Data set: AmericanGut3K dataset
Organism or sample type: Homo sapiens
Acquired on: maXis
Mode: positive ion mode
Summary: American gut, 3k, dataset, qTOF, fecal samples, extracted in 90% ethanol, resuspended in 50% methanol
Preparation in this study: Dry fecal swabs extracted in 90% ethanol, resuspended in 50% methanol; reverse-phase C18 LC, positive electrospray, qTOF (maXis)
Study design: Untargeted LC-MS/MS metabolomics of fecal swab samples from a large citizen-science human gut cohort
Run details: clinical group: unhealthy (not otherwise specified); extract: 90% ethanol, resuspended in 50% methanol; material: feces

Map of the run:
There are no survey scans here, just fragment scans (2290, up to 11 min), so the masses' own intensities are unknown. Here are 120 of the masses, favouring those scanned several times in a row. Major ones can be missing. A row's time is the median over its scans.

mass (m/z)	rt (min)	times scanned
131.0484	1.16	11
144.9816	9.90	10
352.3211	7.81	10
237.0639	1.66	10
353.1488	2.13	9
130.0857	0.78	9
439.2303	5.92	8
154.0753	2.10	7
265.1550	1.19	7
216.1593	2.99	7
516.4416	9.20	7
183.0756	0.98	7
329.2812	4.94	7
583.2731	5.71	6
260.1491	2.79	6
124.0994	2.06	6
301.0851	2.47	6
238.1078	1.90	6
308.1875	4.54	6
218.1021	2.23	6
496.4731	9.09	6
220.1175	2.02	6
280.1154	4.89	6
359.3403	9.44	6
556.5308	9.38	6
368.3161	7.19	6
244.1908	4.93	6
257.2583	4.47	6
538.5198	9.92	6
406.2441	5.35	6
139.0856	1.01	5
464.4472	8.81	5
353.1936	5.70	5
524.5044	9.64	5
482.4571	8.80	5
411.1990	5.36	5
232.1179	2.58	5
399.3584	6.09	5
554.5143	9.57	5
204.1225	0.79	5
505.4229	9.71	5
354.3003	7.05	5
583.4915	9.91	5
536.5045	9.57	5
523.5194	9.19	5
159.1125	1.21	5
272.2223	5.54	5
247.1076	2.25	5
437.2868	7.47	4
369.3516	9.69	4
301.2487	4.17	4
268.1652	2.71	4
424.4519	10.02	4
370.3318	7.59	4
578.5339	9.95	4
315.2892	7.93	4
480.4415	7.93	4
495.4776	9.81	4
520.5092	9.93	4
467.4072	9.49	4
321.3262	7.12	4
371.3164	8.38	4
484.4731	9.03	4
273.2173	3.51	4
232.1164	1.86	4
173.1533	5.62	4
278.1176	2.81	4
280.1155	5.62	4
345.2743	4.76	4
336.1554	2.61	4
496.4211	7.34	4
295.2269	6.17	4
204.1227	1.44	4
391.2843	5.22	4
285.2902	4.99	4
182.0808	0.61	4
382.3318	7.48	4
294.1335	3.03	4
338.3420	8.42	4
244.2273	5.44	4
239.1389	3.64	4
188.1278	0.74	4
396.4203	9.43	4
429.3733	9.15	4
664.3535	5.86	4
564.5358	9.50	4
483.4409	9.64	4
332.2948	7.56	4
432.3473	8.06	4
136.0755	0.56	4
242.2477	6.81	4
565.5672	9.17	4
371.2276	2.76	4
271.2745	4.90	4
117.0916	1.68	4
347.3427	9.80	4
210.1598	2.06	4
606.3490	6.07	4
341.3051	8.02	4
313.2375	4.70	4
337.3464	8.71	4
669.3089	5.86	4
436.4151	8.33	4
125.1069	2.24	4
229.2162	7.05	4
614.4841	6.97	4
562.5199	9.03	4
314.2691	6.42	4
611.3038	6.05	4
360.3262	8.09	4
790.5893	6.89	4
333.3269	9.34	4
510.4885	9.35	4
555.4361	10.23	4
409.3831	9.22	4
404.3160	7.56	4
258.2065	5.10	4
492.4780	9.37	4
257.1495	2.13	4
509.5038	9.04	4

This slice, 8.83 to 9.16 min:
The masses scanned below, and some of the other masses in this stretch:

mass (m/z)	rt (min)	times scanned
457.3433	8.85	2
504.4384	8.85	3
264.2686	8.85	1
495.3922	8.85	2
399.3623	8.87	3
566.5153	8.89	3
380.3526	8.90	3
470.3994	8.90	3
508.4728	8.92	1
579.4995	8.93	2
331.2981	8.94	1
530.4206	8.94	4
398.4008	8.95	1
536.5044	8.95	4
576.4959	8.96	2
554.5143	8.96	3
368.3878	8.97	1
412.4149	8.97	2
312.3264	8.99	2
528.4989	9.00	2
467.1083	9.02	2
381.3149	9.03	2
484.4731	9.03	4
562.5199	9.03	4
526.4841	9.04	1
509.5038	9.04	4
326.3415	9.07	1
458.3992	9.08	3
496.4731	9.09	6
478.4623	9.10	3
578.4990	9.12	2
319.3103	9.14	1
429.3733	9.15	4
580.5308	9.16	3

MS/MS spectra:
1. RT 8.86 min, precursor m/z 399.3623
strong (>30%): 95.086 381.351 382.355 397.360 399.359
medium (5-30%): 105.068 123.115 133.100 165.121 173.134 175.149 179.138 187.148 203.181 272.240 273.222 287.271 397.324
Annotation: Losses from the precursor: H2O to 381.351. Likely formula C28H46O ([M+H]+, ion C28H47O+).

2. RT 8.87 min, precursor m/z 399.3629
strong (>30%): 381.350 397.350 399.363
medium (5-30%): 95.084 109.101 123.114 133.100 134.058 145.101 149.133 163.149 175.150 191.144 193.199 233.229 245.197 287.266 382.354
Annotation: The ion is C28H47O+.

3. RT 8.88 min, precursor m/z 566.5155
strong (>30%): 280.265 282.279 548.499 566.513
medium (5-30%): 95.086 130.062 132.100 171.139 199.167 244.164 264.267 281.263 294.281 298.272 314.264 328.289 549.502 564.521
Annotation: Ion formula probably C35H68NO4+. A better scan would help confirm this.

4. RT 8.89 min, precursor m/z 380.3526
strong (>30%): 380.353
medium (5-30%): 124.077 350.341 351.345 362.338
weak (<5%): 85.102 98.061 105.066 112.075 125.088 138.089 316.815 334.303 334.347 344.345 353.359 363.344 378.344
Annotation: Losses from the precursor: CH2O to 350.341. Ion formula probably C24H46NO2+.

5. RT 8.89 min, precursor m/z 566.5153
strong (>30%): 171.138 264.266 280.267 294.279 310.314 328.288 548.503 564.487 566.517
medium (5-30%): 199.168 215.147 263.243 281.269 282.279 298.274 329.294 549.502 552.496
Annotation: Losses from the precursor: H2O to 548.503. By mass alone: 171.138 C10H19O2+.

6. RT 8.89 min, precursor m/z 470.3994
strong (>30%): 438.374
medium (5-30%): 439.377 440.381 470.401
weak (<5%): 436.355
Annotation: Ion formula probably C31H52NO2+. This ion alone may not settle the call.

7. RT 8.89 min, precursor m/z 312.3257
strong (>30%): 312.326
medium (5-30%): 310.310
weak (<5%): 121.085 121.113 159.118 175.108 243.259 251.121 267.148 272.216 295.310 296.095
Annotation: Ion formula probably C20H42NO+.

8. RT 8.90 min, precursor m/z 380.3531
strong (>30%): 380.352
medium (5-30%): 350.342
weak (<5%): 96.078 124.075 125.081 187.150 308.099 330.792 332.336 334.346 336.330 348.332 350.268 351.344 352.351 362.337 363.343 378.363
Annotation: Losses from the precursor: CH2O to 350.342. Ion formula probably C24H46NO2+. A better scan would help confirm this.

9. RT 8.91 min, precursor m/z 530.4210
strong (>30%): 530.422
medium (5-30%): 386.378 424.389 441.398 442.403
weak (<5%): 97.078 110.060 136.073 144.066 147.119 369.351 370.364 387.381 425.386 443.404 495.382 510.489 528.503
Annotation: Losses from the precursor: H2O + NH3 to 495.382. Ion formula probably C33H56NO4+. A better scan would help confirm this.

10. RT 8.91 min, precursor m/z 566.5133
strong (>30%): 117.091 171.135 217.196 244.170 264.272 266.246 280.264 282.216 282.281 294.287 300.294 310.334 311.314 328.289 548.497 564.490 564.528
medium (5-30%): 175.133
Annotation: Ion formula probably C35H68NO4+.

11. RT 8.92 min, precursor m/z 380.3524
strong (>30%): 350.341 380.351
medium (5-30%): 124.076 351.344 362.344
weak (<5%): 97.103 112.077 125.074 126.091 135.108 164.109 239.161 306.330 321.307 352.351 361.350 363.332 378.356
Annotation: Losses from the precursor: CH2O to 350.341. Ion formula probably C24H46NO2+.

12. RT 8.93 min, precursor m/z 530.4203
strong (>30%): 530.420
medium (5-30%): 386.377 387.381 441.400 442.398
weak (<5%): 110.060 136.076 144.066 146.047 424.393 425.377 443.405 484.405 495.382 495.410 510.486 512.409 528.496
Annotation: Losses from the precursor: H2O to 512.409, H2O + NH3 to 495.382. Ion formula probably C33H56NO4+.

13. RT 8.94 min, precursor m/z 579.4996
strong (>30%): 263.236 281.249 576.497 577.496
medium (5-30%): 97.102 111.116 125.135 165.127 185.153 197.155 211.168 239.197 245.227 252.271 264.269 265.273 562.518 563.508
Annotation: Ion formula probably C36H67O5+. A better scan would help confirm this.

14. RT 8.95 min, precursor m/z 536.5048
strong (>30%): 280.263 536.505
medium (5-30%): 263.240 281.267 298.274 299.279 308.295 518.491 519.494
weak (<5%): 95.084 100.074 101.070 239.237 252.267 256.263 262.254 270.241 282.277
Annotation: Likely formula C34H65NO3 ([M+H]+, ion C34H66NO3+).

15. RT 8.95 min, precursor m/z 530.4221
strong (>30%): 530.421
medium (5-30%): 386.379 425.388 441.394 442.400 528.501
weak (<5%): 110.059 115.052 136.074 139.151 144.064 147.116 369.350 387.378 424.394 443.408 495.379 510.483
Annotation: Ion formula probably C33H56NO4+. A better scan would help confirm this.

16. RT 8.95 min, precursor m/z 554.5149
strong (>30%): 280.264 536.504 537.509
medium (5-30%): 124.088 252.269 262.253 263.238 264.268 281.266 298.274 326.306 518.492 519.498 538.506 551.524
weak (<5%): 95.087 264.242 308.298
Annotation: Lipid Cer 34:1;O3 (C34H67NO4, [M+H]+); chains and positions are not fixed.

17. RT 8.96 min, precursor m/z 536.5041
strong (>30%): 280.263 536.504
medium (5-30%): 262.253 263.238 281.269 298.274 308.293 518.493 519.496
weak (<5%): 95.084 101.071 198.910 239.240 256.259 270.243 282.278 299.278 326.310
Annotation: Appears at about the same time as scan 16, and together they fit one molecule, C34H67NO4, as [M+H]+ there and [M+H-H2O]+ here. That would make the ion C34H66NO3+.

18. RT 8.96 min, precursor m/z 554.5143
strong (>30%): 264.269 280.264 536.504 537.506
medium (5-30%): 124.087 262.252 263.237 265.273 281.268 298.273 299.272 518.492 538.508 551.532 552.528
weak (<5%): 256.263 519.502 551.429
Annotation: Losses from the precursor: 2 H2O to 518.492. The ion is C34H68NO4+.

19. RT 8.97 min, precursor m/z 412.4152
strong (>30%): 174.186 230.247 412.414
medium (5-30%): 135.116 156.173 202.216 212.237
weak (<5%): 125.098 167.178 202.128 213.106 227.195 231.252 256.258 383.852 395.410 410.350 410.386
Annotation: Ion formula probably C26H54NO2+. Likely class: Fatty Acyls.

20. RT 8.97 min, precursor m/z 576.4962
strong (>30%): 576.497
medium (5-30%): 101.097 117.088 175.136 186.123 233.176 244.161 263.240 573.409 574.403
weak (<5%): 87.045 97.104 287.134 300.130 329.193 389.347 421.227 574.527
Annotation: Appears at about the same time as scan 16, and the two masses fit one molecule, C34H67NO4, as [M+H]+ there and [M+Na]+ here. That would make the ion C34H67NNaO4+.

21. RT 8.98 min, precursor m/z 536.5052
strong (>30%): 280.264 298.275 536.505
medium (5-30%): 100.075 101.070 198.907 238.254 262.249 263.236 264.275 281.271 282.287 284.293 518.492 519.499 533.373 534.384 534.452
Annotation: Appears at about the same time as scan 16, and together they fit one molecule, C34H67NO4, as [M+H]+ there and [M+H-H2O]+ here. The ion is then C34H66NO3+.

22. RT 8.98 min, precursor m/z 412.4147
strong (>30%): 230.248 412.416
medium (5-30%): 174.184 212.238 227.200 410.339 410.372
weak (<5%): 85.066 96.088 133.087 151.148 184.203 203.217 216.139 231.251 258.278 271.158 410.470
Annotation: Ion formula probably C26H54NO2+.

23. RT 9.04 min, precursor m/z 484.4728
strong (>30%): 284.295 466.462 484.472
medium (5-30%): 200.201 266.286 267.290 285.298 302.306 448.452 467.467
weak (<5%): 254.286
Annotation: C30H61NO3, seen as [M+H]+: Cer 30:0;O2. Compound class: ceramide.

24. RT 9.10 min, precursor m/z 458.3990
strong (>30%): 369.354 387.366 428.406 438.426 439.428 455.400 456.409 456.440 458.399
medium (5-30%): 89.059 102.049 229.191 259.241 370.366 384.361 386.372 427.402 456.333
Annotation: Ion formula probably C30H52NO2+. This ion alone may not settle the call.

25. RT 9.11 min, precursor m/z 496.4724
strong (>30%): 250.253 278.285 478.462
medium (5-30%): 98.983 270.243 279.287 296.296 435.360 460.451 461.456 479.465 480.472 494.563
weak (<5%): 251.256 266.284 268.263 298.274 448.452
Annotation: Likely formula C31H61NO3 ([M+H]+, ion C31H62NO3+). Likely class: Sphingolipids.

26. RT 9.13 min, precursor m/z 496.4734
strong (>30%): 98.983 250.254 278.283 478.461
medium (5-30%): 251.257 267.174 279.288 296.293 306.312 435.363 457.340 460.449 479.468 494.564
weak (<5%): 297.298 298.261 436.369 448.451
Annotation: Likely formula C31H61NO3 ([M+H]+, ion C31H62NO3+). Likely class: Sphingolipids.

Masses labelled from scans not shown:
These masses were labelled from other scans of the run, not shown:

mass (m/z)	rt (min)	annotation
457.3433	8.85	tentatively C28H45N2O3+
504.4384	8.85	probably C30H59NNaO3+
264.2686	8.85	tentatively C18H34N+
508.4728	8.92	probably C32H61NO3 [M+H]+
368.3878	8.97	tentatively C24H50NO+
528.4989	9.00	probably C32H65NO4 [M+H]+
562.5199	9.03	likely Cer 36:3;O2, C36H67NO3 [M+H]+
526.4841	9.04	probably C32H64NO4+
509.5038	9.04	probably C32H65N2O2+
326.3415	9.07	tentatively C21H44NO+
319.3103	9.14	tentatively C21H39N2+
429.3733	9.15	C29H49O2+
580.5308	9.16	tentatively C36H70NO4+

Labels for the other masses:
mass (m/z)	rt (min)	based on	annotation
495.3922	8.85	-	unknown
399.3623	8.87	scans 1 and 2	probably C28H46O [M+H]+
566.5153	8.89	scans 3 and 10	tentatively C35H68NO4+
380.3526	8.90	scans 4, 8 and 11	tentatively C24H46NO2+
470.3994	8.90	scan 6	tentatively C31H52NO2+
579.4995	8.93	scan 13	tentatively C36H67O5+
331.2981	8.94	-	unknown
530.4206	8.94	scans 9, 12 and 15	tentatively C33H56NO4+
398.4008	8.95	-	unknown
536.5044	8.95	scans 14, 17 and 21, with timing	probably [M+H-H2O]+ of the molecule that gives 554.5143 (Cer 34:1;O3)
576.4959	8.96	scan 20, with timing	probably [M+Na]+ of the molecule that gives 554.5143 (Cer 34:1;O3)
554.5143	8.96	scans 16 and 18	Cer 34:1;O3, C34H67NO4 [M+H]+
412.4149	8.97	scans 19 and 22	tentatively C26H54NO2+
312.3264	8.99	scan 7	tentatively C20H42NO+
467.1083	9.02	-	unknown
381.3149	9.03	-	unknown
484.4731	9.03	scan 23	putatively Cer 30:0;O2, C30H61NO3 [M+H]+
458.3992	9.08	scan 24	tentatively C30H52NO2+
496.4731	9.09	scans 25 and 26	probably C31H61NO3 [M+H]+
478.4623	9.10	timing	probably [M+H-H2O]+ of the molecule that gives 496.4731 (C31H61NO3)
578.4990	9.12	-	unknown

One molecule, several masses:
- At 8.96 min, 3 masses probably come from one molecule, Cer 34:1;O3 (C34H67NO4): 554.5143 [M+H]+, 576.4959 [M+Na]+ and 536.5044 [M+H-H2O]+.
- At 9.09 min, 2 masses probably come from one molecule, C31H61NO3: 496.4731 [M+H]+ and 478.4623 [M+H-H2O]+.